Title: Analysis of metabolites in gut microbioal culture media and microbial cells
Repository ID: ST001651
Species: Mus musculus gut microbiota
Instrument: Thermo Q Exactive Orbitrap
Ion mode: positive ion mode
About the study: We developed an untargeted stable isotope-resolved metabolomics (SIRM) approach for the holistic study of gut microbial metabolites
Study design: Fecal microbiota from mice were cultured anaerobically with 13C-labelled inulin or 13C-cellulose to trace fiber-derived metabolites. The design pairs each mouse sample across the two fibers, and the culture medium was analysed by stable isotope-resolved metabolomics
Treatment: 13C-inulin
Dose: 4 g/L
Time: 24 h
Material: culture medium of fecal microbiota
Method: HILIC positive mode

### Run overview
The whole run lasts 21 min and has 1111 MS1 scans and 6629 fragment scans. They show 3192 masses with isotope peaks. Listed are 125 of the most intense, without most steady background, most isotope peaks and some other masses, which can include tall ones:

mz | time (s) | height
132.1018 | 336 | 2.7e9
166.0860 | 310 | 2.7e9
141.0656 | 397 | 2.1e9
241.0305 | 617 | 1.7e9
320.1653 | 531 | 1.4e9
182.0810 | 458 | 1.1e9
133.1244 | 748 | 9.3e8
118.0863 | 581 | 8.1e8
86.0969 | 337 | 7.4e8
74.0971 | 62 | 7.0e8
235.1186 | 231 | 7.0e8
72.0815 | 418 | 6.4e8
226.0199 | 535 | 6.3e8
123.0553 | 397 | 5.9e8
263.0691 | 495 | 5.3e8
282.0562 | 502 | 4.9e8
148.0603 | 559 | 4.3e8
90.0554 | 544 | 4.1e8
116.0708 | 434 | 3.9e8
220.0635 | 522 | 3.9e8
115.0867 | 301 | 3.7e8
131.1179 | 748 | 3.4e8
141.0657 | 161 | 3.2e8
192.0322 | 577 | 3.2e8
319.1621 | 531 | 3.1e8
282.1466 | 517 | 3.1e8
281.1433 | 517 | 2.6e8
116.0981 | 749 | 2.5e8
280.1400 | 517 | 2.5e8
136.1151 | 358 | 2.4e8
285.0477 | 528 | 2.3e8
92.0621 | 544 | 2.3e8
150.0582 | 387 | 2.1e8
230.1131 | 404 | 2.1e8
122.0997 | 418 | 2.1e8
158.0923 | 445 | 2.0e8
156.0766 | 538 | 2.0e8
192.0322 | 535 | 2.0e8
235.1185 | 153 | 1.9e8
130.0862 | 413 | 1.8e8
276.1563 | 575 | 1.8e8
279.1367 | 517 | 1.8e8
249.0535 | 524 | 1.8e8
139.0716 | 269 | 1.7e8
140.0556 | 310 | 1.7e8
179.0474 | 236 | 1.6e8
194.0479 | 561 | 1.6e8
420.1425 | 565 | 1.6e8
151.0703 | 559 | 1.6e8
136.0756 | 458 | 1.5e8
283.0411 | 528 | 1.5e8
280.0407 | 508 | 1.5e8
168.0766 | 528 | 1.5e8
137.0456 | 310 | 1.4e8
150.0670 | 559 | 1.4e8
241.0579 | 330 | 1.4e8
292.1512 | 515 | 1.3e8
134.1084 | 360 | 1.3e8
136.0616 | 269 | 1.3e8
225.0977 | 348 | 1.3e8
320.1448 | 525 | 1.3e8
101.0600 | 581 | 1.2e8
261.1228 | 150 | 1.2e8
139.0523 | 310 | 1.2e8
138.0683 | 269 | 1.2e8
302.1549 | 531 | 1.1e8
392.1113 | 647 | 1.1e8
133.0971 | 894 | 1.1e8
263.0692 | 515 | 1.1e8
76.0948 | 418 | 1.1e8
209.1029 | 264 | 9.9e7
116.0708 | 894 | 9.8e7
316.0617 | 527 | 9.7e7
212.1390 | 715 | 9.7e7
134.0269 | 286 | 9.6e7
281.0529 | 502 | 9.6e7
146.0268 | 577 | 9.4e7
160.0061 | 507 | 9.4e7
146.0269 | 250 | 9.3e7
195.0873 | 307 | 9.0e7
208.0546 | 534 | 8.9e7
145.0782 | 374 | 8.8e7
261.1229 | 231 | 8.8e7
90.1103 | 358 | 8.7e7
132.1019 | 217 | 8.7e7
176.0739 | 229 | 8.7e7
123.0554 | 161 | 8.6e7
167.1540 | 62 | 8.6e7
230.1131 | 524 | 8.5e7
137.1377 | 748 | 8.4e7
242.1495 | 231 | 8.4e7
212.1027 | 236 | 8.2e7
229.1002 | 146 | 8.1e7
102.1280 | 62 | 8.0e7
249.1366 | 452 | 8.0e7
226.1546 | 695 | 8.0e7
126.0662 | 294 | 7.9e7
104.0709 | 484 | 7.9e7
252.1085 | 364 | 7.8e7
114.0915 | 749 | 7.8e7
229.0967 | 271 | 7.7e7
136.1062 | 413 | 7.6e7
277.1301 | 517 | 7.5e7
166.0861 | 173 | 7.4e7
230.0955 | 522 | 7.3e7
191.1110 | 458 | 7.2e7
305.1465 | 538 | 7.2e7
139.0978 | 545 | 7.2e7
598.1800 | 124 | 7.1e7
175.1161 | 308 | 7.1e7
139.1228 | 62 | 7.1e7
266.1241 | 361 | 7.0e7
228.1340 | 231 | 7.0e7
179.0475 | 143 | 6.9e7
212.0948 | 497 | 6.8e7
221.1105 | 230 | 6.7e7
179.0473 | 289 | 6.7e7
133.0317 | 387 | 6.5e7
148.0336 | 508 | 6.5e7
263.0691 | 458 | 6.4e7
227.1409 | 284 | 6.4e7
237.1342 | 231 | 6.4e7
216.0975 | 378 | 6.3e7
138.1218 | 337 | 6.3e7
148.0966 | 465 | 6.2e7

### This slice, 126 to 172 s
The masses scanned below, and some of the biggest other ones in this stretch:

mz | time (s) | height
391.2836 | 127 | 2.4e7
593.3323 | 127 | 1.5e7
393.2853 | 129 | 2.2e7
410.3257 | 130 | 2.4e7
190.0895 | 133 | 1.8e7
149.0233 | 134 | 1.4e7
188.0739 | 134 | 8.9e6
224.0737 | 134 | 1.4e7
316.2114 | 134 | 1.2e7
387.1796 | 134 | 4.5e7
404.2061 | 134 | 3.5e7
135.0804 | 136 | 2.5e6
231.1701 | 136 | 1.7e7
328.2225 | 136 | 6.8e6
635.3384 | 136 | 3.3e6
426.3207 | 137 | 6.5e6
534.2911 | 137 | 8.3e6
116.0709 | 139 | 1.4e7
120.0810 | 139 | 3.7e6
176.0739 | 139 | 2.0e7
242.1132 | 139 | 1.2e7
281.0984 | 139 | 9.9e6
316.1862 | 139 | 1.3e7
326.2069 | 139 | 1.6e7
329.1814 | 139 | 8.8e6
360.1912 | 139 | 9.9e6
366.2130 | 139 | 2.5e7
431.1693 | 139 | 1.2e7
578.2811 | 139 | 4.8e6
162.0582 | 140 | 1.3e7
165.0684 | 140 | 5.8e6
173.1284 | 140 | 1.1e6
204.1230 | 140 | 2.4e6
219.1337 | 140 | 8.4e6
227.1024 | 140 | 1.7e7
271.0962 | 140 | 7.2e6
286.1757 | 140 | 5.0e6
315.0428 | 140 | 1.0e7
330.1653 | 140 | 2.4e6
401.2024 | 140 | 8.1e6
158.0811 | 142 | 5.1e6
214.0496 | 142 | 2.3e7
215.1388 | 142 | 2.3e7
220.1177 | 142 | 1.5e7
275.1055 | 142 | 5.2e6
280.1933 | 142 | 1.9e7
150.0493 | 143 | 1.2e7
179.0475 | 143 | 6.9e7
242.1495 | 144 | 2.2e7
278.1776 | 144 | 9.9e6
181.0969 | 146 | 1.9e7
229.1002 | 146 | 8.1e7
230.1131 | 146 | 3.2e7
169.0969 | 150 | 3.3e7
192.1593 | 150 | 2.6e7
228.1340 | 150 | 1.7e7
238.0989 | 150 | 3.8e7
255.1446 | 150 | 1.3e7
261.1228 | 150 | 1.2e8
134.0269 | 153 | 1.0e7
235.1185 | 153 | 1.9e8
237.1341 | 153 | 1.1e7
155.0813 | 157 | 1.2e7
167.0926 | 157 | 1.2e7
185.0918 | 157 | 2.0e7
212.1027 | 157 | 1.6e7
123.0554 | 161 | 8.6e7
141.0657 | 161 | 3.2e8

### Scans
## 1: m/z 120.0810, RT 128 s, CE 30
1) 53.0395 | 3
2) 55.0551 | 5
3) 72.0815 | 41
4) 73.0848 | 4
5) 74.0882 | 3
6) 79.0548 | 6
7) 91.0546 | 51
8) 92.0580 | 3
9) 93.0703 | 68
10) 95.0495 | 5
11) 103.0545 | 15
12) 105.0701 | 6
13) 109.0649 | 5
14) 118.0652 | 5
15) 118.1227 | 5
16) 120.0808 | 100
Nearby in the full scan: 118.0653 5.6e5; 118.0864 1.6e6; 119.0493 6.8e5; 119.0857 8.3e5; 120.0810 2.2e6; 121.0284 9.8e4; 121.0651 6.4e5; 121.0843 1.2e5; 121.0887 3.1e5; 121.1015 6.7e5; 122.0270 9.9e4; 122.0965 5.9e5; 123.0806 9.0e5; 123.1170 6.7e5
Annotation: Ion formula C8H10N+; adduct and structure open. Estimated probability 0.95.
Peak assignments:
- 120.0808 C8H10N+ (precursor)
- 103.0545 C8H7+ (NH3 lost)
- 93.0703 C7H9+ (HCN lost)
- 91.0546 C7H7+ (CH3N lost)
- 79.0548 C6H7+ (C2H3N lost)
- 55.0551 C4H7+ (C4H3N lost)
- 53.0395 C4H5+ (C4H5N lost)

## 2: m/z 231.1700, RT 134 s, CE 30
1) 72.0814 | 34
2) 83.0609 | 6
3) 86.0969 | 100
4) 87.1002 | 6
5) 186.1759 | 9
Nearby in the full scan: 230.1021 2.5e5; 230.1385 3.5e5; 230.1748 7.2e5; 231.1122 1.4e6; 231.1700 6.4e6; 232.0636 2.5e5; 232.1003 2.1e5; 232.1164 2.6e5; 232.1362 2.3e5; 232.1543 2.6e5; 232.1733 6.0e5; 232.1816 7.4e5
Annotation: Tentatively H-Ile-Val-OH, CCC(C)C(N)C(=O)NC(C(=O)O)C(C)C or a related isomer (C11H22N2O3, [M+H]+). Estimated probability 0.56. Class: Carboxylic acids and derivatives.
Peak assignments:
- 86.0969 C5H12N+ (C6H11NO3 lost)
- 83.0609 C4H7N2+ (C7H16O3 lost)
- 72.0814 C4H10N+ (C7H13NO3 lost)
Possible structures for C11H22N2O3 [M+H]+ (probability):
- H-Ile-Val-OH, CCC(C)C(N)C(=O)NC(C(=O)O)C(C)C: 0.25
- Leucylvaline, CC(C)CC(N)C(=O)NC(C(=O)O)C(C)C: 0.06
- something else: 0.69

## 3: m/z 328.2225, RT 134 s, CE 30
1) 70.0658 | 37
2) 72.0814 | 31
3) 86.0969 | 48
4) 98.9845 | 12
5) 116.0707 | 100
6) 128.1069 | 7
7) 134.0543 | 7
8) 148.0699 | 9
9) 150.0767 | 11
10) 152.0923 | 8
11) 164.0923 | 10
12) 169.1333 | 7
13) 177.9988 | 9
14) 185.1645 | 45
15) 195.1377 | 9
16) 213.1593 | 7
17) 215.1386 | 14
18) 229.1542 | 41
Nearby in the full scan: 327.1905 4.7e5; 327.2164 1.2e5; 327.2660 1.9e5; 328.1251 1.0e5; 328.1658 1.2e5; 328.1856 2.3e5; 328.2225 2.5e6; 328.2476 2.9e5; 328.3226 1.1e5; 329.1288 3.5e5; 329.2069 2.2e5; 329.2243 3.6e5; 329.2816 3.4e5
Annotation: C16H30N3O4+; most likely C16H29N3O4 as [M+H]+. No structure assigned. Estimated probability 0.94. Class: Carboxylic acids and derivatives.
Peak assignments:
- 229.1542 C11H21N2O3+ (C5H9NO lost)
- 215.1386 C10H19N2O3+ (C6H11NO lost)
- 213.1593 C11H21N2O2+ (C5H9NO2 lost)
- 195.1377 C12H19O2+ (C4H11N3O2 lost)
- 185.1645 C10H21N2O+ (C6H9NO3 lost)
- 169.1333 C9H17N2O+ (C7H13NO3 lost)
- 164.0923 C6H14NO4+ (C10H16N2 lost)
- 152.0923 C5H14NO4+ (C11H16N2 lost)
- 150.0767 C5H12NO4+ (C11H18N2 lost)
- 128.1069 C7H14NO+
- 116.0707 C5H10NO2+
- 86.0969 C5H12N+
- 72.0814 C4H10N+
- 70.0658 C4H8N+
Possible structures for C16H29N3O4 [M+H]+ (probability):
- Val-Leu-Pro, CC(C)CC(NC(=O)C(N)C(C)C)C(=O)N1CCCC1C(=O)O: 0.10
- Val-Ile-Pro, CCC(C)C(NC(=O)C(N)C(C)C)C(=O)N1CCCC1C(=O)O: 0.04
- something else: 0.86

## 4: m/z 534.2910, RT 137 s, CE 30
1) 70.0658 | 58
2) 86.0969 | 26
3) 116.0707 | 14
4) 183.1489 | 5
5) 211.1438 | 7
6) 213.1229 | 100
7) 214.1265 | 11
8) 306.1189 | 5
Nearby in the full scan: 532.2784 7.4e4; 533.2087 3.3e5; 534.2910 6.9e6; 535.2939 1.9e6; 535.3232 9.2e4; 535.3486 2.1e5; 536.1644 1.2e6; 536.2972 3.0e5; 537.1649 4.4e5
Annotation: C26H40N5O7+; most likely C26H39N5O7 as [M+H]+. No structure assigned. Estimated probability 0.95.
Peak assignments:
- 306.1189 C13H16N5O4+
- 213.1229 C10H17N2O3+
- 211.1438 C11H19N2O2+
- 183.1489 C10H19N2O+
- 116.0707 C5H10NO2+
- 86.0969 C5H12N+
- 70.0658 C4H8N+

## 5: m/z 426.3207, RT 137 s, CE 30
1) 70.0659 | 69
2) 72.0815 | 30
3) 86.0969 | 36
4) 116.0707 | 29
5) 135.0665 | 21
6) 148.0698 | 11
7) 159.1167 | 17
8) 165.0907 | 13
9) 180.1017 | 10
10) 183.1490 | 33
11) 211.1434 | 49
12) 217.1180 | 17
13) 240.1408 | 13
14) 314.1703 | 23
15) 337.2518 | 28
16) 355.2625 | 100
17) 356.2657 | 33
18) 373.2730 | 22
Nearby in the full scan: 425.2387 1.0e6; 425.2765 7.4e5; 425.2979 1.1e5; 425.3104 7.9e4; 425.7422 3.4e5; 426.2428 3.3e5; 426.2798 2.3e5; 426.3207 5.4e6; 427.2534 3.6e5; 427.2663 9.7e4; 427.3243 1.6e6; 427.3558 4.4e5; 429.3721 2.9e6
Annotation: Ion formula C24H44NO5+; adduct and structure open. Estimated probability 0.98. Class: Steroids and steroid derivatives.
Peak assignments:
- 373.2730 C24H37O3+ (2 H2O + NH3 lost)
- 355.2625 C24H35O2+
- 337.2518 C24H33O+
- 180.1017 C10H14NO2+
- 165.0907 C10H13O2+
- 159.1167 C12H15+

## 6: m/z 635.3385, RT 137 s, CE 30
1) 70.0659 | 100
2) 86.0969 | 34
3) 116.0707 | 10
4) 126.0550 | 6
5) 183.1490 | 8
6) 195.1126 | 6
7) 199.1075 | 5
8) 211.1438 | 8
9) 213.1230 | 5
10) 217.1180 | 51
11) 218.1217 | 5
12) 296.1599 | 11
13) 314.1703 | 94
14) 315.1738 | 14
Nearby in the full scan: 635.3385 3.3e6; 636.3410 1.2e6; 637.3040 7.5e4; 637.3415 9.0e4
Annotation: Ion formula probably C30H47N6O9+. Estimated probability 0.89.
Peak assignments:
- 314.1703 C14H24N3O5+
- 296.1599 C14H22N3O4+
- 217.1180 C9H17N2O4+
- 213.1230 C10H17N2O3+
- 211.1438 C11H19N2O2+
- 199.1075 C9H15N2O3+
- 195.1126 C10H15N2O2+
- 183.1490 C10H19N2O+
- 126.0550 C6H8NO2+
- 116.0707 C5H10NO2+
- 86.0969 C5H12N+
- 70.0659 C4H8N+

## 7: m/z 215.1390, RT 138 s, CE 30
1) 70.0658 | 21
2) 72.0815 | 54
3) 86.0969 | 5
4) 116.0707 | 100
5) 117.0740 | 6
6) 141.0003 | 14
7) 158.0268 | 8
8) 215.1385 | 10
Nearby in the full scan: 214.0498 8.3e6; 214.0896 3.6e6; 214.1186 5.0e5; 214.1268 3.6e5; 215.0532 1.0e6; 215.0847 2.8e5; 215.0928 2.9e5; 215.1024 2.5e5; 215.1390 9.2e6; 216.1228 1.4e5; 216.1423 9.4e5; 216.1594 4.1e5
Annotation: C10H19N2O3+; most likely C10H18N2O3 as [M+H]+. No structure assigned. Estimated probability 0.96. Class: Carboxylic acids and derivatives.
Peak assignments:
- 215.1385 C10H19N2O3+ (precursor)
- 116.0707 C5H10NO2+ (C5H9NO lost)
- 86.0969 C5H12N+ (C5H7NO3 lost)
- 72.0815 C4H10N+ (C6H9NO3 lost)
- 70.0658 C4H8N+ (C6H11NO3 lost)
Possible structures for C10H18N2O3 [M+H]+ (probability):
- Valylproline, CC(C)C(N)C(=O)N1CCCC1C(=O)O: 0.30
- something else: 0.70

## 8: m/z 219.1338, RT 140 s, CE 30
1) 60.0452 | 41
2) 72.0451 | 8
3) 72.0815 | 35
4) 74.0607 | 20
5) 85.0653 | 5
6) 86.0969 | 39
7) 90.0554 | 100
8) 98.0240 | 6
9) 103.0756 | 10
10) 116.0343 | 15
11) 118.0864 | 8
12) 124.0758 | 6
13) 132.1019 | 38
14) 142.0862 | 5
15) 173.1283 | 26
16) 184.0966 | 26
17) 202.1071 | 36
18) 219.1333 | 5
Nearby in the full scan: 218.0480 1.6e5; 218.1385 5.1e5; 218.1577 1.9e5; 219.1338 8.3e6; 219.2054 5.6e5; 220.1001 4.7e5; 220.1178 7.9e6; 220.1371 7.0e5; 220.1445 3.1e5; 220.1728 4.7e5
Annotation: Tentatively Pantothenamide, CC(C)(CO)C(O)C(=O)NCCC(N)=O or a related isomer (C9H18N2O4, [M+H]+). Estimated probability 0.52. Class: Carboxylic acids and derivatives.
Peak assignments:
- 219.1333 C9H19N2O4+ (precursor)
- 202.1071 C9H16NO4+ (NH3 lost)
- 184.0966 C9H14NO3+ (H2O + NH3 lost)
- 173.1283 C8H17N2O2+ (CH2O2 lost)
- 142.0862 C7H12NO2+ (C2H7NO2 lost)
- 132.1019 C6H14NO2+ (C3H5NO2 lost)
- 124.0758 C7H10NO+
- 118.0864 C5H12NO2+ (C4H7NO2 lost)
- 116.0343 C4H6NO3+ (C5H13NO lost)
- 103.0756 C5H11O2+ (C4H8N2O2 lost)
- 98.0240 C4H4NO2+
- 90.0554 C3H8NO2+ (C6H11NO2 lost)
- 86.0969 C5H12N+ (C4H7NO4 lost)
- 85.0653 C5H9O+ (C4H10N2O3 lost)
- 74.0607 C3H8NO+ (C6H11NO3 lost)
- 72.0815 C4H10N+ (C5H9NO4 lost)
- 72.0451 C3H6NO+ (C6H13NO3 lost)
- 60.0452 C2H6NO+ (C7H13NO3 lost)
Possible structures for C9H18N2O4 [M+H]+ (probability):
- Pantothenamide, CC(C)(CO)C(O)C(=O)NCCC(N)=O: 0.28
- CC(C)(CN)C(O)C(=O)NCCC(=O)O: 0.04
- something else: 0.68

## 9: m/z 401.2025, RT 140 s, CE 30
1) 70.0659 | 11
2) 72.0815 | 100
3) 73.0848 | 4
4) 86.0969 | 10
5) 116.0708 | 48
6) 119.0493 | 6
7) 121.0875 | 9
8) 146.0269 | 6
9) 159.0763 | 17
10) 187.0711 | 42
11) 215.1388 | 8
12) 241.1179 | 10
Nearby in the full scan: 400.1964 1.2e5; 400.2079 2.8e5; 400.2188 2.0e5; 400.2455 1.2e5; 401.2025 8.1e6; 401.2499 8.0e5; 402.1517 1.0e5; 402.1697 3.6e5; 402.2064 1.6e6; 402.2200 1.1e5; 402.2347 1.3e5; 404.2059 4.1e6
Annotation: C17H29N4O7+; most likely C17H28N4O7 as [M+H]+. No structure assigned. Estimated probability 0.96.
Peak assignments:
- 241.1179 C11H17N2O4+ (C6H12N2O3 lost)
- 215.1388 C10H19N2O3+ (C7H10N2O4 lost)
- 187.0711 C7H11N2O4+
- 159.0763 C6H11N2O3+
- 119.0493 C8H7O+
- 116.0708 C5H10NO2+
- 86.0969 C5H12N+
- 72.0815 C4H10N+
- 70.0659 C4H8N+

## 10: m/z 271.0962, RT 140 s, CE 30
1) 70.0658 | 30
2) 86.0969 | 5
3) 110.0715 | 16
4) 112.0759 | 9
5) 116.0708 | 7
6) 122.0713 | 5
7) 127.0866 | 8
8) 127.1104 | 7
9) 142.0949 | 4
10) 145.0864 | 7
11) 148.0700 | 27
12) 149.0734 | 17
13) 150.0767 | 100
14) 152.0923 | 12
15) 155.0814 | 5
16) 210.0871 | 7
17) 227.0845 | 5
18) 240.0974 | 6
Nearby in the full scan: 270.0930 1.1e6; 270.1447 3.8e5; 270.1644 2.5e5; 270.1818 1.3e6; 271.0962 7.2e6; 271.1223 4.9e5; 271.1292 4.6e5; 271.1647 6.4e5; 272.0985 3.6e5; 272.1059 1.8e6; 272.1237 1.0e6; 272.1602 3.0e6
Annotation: Low-mass fragments fit 145.0864 C7H13O3+, 127.0866 C6H11N2O+, 116.0708 C5H10NO2+, 112.0759 C6H10NO+, 110.0715 C5H8N3+, 70.0658 C4H8N+. Commonly read as 110.0715 (histidine immonium), 70.0658 (proline immonium), though other structures fit.

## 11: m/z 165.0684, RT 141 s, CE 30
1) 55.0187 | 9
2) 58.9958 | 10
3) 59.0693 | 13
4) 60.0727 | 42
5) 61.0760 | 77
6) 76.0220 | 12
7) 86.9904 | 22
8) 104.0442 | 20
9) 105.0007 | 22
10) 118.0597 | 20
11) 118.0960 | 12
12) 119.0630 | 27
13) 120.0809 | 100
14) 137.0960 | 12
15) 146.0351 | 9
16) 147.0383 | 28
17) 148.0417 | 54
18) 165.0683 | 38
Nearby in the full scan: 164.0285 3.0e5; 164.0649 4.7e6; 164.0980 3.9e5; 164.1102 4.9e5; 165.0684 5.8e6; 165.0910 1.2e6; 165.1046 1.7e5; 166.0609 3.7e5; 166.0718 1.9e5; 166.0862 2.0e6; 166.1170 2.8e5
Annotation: Losses from the precursor: NH3 to 148.0417, CH2O2 to 119.0630. Low-mass fragments fit 61.0760 C2H9N2+.

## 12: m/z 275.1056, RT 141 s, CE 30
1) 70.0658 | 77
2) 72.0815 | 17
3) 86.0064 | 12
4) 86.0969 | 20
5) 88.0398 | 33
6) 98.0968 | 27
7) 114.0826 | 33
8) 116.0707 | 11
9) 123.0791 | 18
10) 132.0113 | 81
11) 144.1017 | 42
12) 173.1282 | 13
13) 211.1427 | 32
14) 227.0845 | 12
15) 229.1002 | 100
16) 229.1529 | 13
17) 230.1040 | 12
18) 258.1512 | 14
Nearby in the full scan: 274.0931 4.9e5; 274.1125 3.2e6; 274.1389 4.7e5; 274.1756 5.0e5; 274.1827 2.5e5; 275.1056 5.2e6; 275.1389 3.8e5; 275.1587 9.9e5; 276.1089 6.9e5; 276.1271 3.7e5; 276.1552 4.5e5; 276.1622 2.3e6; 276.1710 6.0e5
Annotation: C11H19N2O4S+; most likely C11H18N2O4S as [M+H]+. No structure assigned. Estimated probability 0.76. Class: Carboxylic acids and derivatives.
Peak assignments:
- 229.1002 C10H17N2O2S+ (CH2O2 lost)
- 227.0845 C10H15N2O2S+ (CH4O2 lost)
- 173.1282 C8H17N2O2+ (C3H2O2S lost)
- 144.1017 C7H14NO2+ (C4H5NO2S lost)
- 132.0113 C4H6NO2S+ (C7H13NO2 lost)
- 116.0707 C5H10NO2+ (C6H9NO2S lost)
- 98.0968 C6H12N+ (C5H7NO4S lost)
- 88.0398 C3H6NO2+ (C8H13NO2S lost)
- 86.0969 C5H12N+ (C6H7NO4S lost)
- 86.0064 C3H4NS+ (C8H15NO4 lost)
- 72.0815 C4H10N+
- 70.0658 C4H8N+

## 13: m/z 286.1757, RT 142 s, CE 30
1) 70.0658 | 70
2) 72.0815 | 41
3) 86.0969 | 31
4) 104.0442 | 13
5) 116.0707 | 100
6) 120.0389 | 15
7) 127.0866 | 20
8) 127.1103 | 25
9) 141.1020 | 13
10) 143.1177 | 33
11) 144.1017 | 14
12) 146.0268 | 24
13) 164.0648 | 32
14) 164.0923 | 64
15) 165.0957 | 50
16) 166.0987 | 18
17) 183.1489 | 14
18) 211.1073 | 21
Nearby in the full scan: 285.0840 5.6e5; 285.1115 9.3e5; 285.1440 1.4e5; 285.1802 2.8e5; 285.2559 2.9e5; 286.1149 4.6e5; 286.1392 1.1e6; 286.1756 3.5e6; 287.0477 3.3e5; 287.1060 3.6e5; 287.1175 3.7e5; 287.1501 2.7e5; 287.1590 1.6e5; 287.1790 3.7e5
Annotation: C13H24N3O4+; most likely C13H23N3O4 as [M+H]+. No structure assigned. Estimated probability 0.99.
Peak assignments:
- 211.1073 C10H15N2O3+ (C3H9NO lost)
- 183.1489 C10H19N2O+ (C3H5NO3 lost)
- 164.0923 C6H14NO4+ (C7H10N2 lost)
- 144.1017 C7H14NO2+ (C6H10N2O2 lost)
- 143.1177 C7H15N2O+ (C6H9NO3 lost)
- 141.1020 C7H13N2O+ (C6H11NO3 lost)
- 127.0866 C6H11N2O+ (C7H13NO3 lost)
- 116.0707 C5H10NO2+ (C8H14N2O2 lost)
- 86.0969 C5H12N+
- 72.0815 C4H10N+
- 70.0658 C4H8N+

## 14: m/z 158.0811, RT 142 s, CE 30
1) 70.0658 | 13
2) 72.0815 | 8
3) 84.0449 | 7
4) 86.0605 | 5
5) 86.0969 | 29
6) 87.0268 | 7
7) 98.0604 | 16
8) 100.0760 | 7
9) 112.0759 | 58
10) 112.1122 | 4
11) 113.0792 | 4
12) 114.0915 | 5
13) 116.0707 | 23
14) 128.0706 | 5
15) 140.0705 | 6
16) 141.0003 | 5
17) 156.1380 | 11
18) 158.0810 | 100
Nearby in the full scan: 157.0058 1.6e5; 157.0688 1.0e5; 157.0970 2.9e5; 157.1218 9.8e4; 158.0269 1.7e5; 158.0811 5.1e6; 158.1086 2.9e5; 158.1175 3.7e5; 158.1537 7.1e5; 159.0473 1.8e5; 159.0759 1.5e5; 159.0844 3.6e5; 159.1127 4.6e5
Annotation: C7H12NO3+; most likely C7H11NO3 as [M+H]+. No structure assigned. Estimated probability 0.95.
Peak assignments:
- 158.0810 C7H12NO3+ (precursor)
- 140.0705 C7H10NO2+ (H2O lost)
- 128.0706 C6H10NO2+ (CH2O lost)
- 116.0707 C5H10NO2+ (C2H2O lost)
- 114.0915 C6H12NO+ (CO2 lost)
- 112.0759 C6H10NO+ (CH2O2 lost)
- 100.0760 C5H10NO+ (C2H2O2 lost)
- 98.0604 C5H8NO+ (C2H4O2 lost)
- 86.0969 C5H12N+ (C2O3 lost)
- 86.0605 C4H8NO+ (C3H4O2 lost)
- 84.0449 C4H6NO+ (C3H6O2 lost)
- 72.0815 C4H10N+ (C3H2O3 lost)
- 70.0658 C4H8N+ (C3H4O3 lost)

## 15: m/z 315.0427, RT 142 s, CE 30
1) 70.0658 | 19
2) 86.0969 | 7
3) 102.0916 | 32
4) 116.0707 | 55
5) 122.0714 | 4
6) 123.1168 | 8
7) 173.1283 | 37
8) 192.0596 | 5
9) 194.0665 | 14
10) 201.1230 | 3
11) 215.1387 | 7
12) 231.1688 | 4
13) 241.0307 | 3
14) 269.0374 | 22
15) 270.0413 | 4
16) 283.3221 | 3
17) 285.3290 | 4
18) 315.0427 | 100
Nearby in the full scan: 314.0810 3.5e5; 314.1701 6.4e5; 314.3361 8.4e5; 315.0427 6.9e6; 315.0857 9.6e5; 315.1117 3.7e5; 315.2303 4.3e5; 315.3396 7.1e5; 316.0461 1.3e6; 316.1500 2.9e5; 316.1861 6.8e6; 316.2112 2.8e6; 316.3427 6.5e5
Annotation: Losses from the precursor: CH2O2 to 269.0374. Low-mass fragments fit 102.0916 C5H12NO+, 86.0969 C5H12N+, 70.0658 C4H8N+. Commonly read as 70.0658 (proline immonium), though other structures fit.

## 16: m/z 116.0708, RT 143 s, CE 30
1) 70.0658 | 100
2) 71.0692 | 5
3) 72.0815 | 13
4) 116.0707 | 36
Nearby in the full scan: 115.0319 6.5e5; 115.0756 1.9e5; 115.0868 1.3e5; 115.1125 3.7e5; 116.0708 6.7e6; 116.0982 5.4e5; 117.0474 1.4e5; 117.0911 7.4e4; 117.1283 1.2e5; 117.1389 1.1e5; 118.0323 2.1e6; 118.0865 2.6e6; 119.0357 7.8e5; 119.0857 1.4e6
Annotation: Elutes with scan 4, which has this ion among its fragments, so it may be a piece broken off in the ion source. Going by this scan only: C5H10NO2+; most likely C5H9NO2 as [M+H]+. No structure assigned. Estimated probability 0.94. Class: Carboxylic acids and derivatives.
Peak assignments:
- 116.0707 C5H10NO2+ (precursor)
- 72.0815 C4H10N+ (CO2 lost)
- 70.0658 C4H8N+ (CH2O2 lost)
Possible structures for C5H9NO2 [M+H]+ (probability):
- Proline, O=C(O)C1CCCN1: 0.17
- 2-imino-3-methylbutanoic acid, CC(C)C(=N)C(=O)O: 0.04
- 2-(prop-1-enylamino)acetic acid, CC=CNCC(=O)O: 0.03
- something else: 0.76

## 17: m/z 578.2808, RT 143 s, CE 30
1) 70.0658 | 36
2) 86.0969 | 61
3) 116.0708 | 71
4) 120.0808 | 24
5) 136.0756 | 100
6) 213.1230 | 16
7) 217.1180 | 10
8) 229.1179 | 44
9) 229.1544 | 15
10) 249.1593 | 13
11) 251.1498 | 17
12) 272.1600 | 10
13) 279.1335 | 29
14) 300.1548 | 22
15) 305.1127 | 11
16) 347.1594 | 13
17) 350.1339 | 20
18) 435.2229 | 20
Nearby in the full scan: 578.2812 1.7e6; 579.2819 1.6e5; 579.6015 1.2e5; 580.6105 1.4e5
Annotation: Tentatively CC(C)CC(NC(=O)C(CC(=O)O)NC(=O)C(N)Cc1ccc(O)cc1)C(=O)NC(C)C(=O)N1CCCC1C(=O)O or a related isomer (C27H39N5O9, [M+H]+). Estimated probability 0.52. Class: Polypeptides.
Peak assignments:
- 435.2229 C21H31N4O6+ (C6H9NO3 lost)
- 350.1339 C16H20N3O6+
- 347.1594 C18H23N2O5+
- 305.1127 C15H17N2O5+
- 300.1548 C13H22N3O5+
- 279.1335 C14H19N2O4+
- 272.1600 C12H22N3O4+
- 249.1593 C14H21N2O2+
- 229.1544 C11H21N2O3+
- 229.1179 C10H17N2O4+
- 217.1180 C9H17N2O4+
- 213.1230 C10H17N2O3+
- 136.0756 C8H10NO+
- 120.0808 C8H10N+
- 116.0708 C5H10NO2+
- 86.0969 C5H12N+
- 70.0658 C4H8N+

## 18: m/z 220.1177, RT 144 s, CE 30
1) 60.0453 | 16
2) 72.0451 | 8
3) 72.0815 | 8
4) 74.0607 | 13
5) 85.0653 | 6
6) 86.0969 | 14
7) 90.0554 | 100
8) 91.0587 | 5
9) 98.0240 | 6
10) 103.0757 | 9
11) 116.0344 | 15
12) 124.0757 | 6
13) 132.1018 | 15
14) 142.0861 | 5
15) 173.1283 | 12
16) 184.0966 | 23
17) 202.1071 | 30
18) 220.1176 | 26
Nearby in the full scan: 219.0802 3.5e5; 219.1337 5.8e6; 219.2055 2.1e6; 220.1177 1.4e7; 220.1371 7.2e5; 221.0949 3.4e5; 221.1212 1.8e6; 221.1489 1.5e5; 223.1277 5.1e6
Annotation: C9H18NO5+; most likely C9H17NO5 as [M+H]+. No structure assigned. Estimated probability 0.95.
Peak assignments:
- 220.1176 C9H18NO5+ (precursor)
- 202.1071 C9H16NO4+ (H2O lost)
- 184.0966 C9H14NO3+ (2 H2O lost)
- 142.0861 C7H12NO2+ (C2H6O3 lost)
- 132.1018 C6H14NO2+ (C3H4O3 lost)
- 124.0757 C7H10NO+
- 116.0344 C4H6NO3+ (C5H12O2 lost)
- 103.0757 C5H11O2+ (C4H7NO3 lost)
- 98.0240 C4H4NO2+
- 90.0554 C3H8NO2+ (C6H10O3 lost)
- 86.0969 C5H12N+ (C4H6O5 lost)
- 85.0653 C5H9O+ (C4H9NO4 lost)
- 74.0607 C3H8NO+ (C6H10O4 lost)
- 72.0815 C4H10N+ (C5H8O5 lost)
- 72.0451 C3H6NO+ (C6H12O4 lost)
- 60.0453 C2H6NO+ (C7H12O4 lost)
Possible structures for C9H17NO5 [M+H]+ (probability):
- pantothenic acid, CC(C)(CO)C(O)C(=O)NCCC(=O)O: 0.41
- something else: 0.59

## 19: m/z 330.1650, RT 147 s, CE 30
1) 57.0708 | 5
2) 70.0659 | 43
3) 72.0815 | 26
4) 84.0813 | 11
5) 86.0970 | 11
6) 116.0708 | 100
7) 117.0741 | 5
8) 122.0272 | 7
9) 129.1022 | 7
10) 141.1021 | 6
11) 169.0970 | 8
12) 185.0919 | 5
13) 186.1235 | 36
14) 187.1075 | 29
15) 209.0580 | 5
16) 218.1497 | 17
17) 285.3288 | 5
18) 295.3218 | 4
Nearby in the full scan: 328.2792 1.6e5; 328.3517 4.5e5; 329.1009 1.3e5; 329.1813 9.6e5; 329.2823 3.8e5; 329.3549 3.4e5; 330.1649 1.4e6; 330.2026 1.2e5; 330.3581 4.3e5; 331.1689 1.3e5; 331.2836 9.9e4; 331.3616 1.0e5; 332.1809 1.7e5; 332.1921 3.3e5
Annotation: Ion formula probably C14H24N3O6+. This spectrum alone may not be enough to confirm it. Estimated probability 0.63.
Peak assignments:
- 218.1497 C9H20N3O3+ (C5H4O3 lost)
- 187.1075 C8H15N2O3+ (C6H9NO3 lost)
- 186.1235 C8H16N3O2+ (C6H8O4 lost)
- 185.0919 C8H13N2O3+ (C6H11NO3 lost)
- 169.0970 C8H13N2O2+ (C6H11NO4 lost)
- 141.1021 C7H13N2O+ (C7H11NO5 lost)
- 129.1022 C6H13N2O+
- 116.0708 C5H10NO2+
- 86.0970 C5H12N+
- 84.0813 C5H10N+
- 72.0815 C4H10N+
- 70.0659 C4H8N+
- 57.0708 C4H9+
Possible structures for C14H23N3O6 [M+H]+ (probability):
- Asp-Val-Pro, CC(C)C(NC(=O)C(N)CC(=O)O)C(=O)N1CCCC1C(=O)O: 0.35
- something else: 0.65

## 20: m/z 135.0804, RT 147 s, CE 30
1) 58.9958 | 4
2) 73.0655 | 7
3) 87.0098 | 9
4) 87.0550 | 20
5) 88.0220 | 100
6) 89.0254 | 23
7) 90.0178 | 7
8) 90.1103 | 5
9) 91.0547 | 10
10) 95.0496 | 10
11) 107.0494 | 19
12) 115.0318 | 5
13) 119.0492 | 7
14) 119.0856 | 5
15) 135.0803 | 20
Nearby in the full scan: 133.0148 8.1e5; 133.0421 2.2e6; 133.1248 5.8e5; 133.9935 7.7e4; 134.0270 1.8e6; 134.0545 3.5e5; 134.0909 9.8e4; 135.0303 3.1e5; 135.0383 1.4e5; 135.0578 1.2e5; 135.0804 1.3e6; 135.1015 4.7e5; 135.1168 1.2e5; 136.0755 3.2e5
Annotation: Ion formula C9H11O+; adduct and structure open. Some main peaks are unassigned, so the spectrum may be mixed.

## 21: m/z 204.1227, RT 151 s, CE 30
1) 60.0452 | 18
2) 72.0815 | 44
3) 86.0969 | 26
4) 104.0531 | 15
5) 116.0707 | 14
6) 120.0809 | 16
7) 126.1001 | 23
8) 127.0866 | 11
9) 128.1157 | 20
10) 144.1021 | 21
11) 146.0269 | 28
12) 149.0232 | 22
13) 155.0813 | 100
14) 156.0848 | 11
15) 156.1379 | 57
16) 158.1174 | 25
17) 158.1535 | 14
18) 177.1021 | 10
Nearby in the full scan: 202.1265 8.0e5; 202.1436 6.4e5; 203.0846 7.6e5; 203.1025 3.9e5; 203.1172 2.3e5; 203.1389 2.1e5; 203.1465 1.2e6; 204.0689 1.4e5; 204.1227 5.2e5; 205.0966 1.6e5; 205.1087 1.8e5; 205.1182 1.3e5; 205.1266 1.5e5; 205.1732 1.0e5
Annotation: Losses from the precursor: CH2O2 to 158.1174, C2H4O2 to 144.1021, C5H8O4 to 72.0815. Low-mass fragments fit 158.1174 C8H16NO2+, 144.1021 C7H14NO2+, 127.0866 C6H11N2O+, 116.0707 C5H10NO2+, 86.0969 C5H12N+, 72.0815 C4H10N+. Commonly read as 86.0969 (leucine or isoleucine immonium), though other structures fit.

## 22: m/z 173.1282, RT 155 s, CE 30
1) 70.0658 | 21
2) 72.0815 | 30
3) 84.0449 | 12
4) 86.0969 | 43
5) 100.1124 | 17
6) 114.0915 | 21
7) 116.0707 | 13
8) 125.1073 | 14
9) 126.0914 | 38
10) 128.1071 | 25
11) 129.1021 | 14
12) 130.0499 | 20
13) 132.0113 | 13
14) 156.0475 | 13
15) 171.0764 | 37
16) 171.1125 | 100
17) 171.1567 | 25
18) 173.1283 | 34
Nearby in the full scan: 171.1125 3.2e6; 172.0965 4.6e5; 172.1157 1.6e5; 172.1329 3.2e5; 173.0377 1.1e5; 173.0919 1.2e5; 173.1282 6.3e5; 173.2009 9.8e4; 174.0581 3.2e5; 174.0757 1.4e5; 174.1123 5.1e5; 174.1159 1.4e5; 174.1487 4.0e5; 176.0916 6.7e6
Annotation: This mass peaks at the same time as that of scan 8, whose fragments include this mass, so it may be a piece broken off in the ion source. Without that clue: C8H17N2O2+; most likely C8H16N2O2 as [M+H]+. No structure assigned. Estimated probability 0.86.
Peak assignments:
- 173.1283 C8H17N2O2+ (precursor)
- 129.1021 C6H13N2O+ (C2H4O lost)
- 128.1071 C7H14NO+ (CH3NO lost)
- 126.0914 C7H12NO+ (CH5NO lost)
- 125.1073 C7H13N2+ (CH4O2 lost)
- 116.0707 C5H10NO2+ (C3H7N lost)
- 114.0915 C6H12NO+ (C2H5NO lost)
- 100.1124 C6H14N+ (C2H3NO2 lost)
- 86.0969 C5H12N+ (C3H5NO2 lost)
- 84.0449 C4H6NO+ (C4H11NO lost)
- 72.0815 C4H10N+ (C4H7NO2 lost)
- 70.0658 C4H8N+ (C4H9NO2 lost)

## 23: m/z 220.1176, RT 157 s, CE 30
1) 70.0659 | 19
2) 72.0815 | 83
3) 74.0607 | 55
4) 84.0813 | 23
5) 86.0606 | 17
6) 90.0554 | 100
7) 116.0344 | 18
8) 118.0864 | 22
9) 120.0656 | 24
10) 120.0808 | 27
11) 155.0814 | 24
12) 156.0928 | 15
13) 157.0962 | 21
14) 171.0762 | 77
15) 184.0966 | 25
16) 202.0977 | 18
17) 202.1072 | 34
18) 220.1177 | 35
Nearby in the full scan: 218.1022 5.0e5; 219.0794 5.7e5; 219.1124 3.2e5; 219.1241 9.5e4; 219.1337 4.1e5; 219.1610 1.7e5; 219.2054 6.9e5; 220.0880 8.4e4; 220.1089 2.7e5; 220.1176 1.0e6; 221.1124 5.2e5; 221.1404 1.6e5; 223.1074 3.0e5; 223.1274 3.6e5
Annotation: C9H18NO5+; most likely C9H17NO5 as [M+H]+. No structure assigned. Estimated probability 0.98.
Peak assignments:
- 220.1177 C9H18NO5+ (precursor)
- 202.1072 C9H16NO4+ (H2O lost)
- 184.0966 C9H14NO3+ (2 H2O lost)
- 120.0808 C8H10N+
- 120.0656 C4H10NO3+ (C5H8O2 lost)
- 118.0864 C5H12NO2+ (C4H6O3 lost)
- 116.0344 C4H6NO3+ (C5H12O2 lost)
- 90.0554 C3H8NO2+ (C6H10O3 lost)
- 86.0606 C4H8NO+ (C5H10O4 lost)
- 84.0813 C5H10N+ (C4H8O5 lost)
- 74.0607 C3H8NO+ (C6H10O4 lost)
- 72.0815 C4H10N+ (C5H8O5 lost)
- 70.0659 C4H8N+ (C5H10O5 lost)
Possible structures for C9H17NO5 [M+H]+ (probability):
- CC(C)C(O)C(=O)NC(C(=O)O)C(C)O (in silico): 0.07
- pantothenic acid, CC(C)(CO)C(O)C(=O)NCCC(=O)O: 0.06
- CC(C)C(NC(=O)C(O)C(C)O)C(=O)O (in silico): 0.05
- something else: 0.82

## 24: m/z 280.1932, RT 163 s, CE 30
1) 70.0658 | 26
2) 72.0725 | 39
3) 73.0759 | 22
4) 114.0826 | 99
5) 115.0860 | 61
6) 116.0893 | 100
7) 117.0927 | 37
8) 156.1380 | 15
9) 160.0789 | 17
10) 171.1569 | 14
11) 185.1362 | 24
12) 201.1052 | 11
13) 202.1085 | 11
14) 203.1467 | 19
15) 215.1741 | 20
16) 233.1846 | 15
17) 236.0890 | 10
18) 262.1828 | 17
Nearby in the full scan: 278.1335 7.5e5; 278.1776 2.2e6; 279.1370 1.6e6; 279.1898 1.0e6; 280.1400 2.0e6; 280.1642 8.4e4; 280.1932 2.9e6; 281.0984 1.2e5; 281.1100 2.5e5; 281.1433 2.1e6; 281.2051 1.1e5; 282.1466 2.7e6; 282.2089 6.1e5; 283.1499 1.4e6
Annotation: Losses from the precursor: H2O to 262.1828. Low-mass fragments fit 73.0759 C3H9N2+, 70.0658 C4H8N+. Commonly read as 70.0658 (proline immonium), though other structures fit.

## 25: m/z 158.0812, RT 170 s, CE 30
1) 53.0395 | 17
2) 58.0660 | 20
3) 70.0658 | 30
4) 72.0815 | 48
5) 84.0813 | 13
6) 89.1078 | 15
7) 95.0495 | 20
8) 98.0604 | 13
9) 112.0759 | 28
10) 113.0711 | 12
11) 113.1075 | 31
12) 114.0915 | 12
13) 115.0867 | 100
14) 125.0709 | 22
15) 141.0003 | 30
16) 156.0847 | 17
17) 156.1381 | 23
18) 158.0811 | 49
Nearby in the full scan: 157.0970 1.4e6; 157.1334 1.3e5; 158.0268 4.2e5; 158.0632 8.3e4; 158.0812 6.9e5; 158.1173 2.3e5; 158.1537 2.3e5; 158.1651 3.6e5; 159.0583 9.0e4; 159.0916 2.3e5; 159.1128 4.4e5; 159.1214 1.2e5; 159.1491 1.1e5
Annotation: C7H12NO3+; most likely C7H11NO3 as [M+H]+. No structure assigned. The spectrum may be mixed.

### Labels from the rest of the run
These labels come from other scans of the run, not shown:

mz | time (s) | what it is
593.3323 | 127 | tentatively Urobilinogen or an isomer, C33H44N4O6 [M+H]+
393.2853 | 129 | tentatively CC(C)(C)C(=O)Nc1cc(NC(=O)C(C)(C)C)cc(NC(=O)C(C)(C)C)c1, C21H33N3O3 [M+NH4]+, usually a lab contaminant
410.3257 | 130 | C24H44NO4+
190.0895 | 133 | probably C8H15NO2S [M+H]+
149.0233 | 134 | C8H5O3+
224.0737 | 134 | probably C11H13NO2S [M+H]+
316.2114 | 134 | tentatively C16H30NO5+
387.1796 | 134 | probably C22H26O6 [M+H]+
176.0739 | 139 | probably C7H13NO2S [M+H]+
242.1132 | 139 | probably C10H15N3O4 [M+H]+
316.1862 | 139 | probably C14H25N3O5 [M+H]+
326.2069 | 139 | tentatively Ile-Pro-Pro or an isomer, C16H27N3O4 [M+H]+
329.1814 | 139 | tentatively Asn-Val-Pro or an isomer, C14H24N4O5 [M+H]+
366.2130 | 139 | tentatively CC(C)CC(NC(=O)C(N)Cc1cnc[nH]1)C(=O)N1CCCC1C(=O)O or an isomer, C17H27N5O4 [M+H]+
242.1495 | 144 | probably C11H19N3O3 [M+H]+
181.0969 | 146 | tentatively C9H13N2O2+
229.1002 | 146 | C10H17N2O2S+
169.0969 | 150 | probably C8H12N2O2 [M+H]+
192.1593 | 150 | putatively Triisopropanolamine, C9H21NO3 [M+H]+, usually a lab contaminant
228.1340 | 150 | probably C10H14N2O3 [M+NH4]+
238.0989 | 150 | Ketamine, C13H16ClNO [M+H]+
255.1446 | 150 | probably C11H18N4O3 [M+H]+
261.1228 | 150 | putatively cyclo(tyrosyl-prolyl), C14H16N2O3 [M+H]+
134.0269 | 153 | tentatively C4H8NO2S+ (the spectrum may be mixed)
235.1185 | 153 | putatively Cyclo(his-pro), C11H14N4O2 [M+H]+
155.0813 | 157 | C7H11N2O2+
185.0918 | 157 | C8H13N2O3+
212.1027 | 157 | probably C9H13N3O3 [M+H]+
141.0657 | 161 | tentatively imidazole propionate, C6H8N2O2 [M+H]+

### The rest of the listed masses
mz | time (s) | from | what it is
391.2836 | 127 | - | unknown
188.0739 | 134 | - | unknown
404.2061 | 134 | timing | probably [M+NH4]+ of the molecule that gives 387.1796 (C22H26O6)
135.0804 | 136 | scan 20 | probably C9H11O+ (the spectrum may be mixed)
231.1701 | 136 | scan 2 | tentatively H-Ile-Val-OH or an isomer, C11H22N2O3 [M+H]+
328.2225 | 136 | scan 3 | probably C16H29N3O4 [M+H]+
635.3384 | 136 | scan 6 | tentatively C30H47N6O9+
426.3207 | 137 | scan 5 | C24H44NO5+
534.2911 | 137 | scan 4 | probably C26H39N5O7 [M+H]+
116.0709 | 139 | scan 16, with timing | C5H10NO2+, probably an in-source fragment of the molecule that gives 534.2911 (C26H39N5O7)
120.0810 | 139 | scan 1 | C8H10N+
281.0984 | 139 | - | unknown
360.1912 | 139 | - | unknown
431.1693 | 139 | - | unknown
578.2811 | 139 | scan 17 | tentatively CC(C)CC(NC(=O)C(CC(=O)O)NC(=O)C(N)Cc1ccc(O)cc1)C(=O)NC(C)C(=O)N1CCCC1C(=O)O or an isomer, C27H39N5O9 [M+H]+
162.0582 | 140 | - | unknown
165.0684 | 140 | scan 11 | unknown
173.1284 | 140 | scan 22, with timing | C8H17N2O2+, probably an in-source fragment of the molecule that gives 219.1337 (tentatively Pantothenamide or an isomer)
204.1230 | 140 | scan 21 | unknown
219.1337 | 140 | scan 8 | tentatively Pantothenamide or an isomer, C9H18N2O4 [M+H]+
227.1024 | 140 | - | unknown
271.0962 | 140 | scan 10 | unknown
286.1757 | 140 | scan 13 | probably C13H23N3O4 [M+H]+
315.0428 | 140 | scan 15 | unknown
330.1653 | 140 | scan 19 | tentatively C14H24N3O6+
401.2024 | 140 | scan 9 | probably C17H28N4O7 [M+H]+
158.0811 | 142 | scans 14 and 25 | probably C7H11NO3 [M+H]+
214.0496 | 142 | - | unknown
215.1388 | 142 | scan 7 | probably C10H18N2O3 [M+H]+
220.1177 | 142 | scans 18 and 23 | probably C9H17NO5 [M+H]+
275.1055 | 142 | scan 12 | probably C11H18N2O4S [M+H]+
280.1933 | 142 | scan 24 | unknown
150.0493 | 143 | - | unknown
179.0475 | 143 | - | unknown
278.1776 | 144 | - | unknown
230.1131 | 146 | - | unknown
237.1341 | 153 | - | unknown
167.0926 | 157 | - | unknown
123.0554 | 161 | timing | probably [M+H-H2O]+ of the molecule that gives 141.0657 (tentatively imidazole propionate)

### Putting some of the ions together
- At 134 s, 2 masses probably come from one molecule, C22H26O6: 387.1796 [M+H]+ and 404.2061 [M+NH4]+.
- At 137 s, 2 masses probably come from one molecule, C26H39N5O7: 534.2911 [M+H]+ and 116.0709 fragment.
- At 140 s, 2 masses probably come from one molecule, tentatively Pantothenamide or an isomer (C9H18N2O4): 219.1337 [M+H]+ and 173.1284 fragment.
- At 161 s, 2 masses probably come from one molecule, tentatively imidazole propionate (C6H8N2O2): 141.0657 [M+H]+ and 123.0554 [M+H-H2O]+.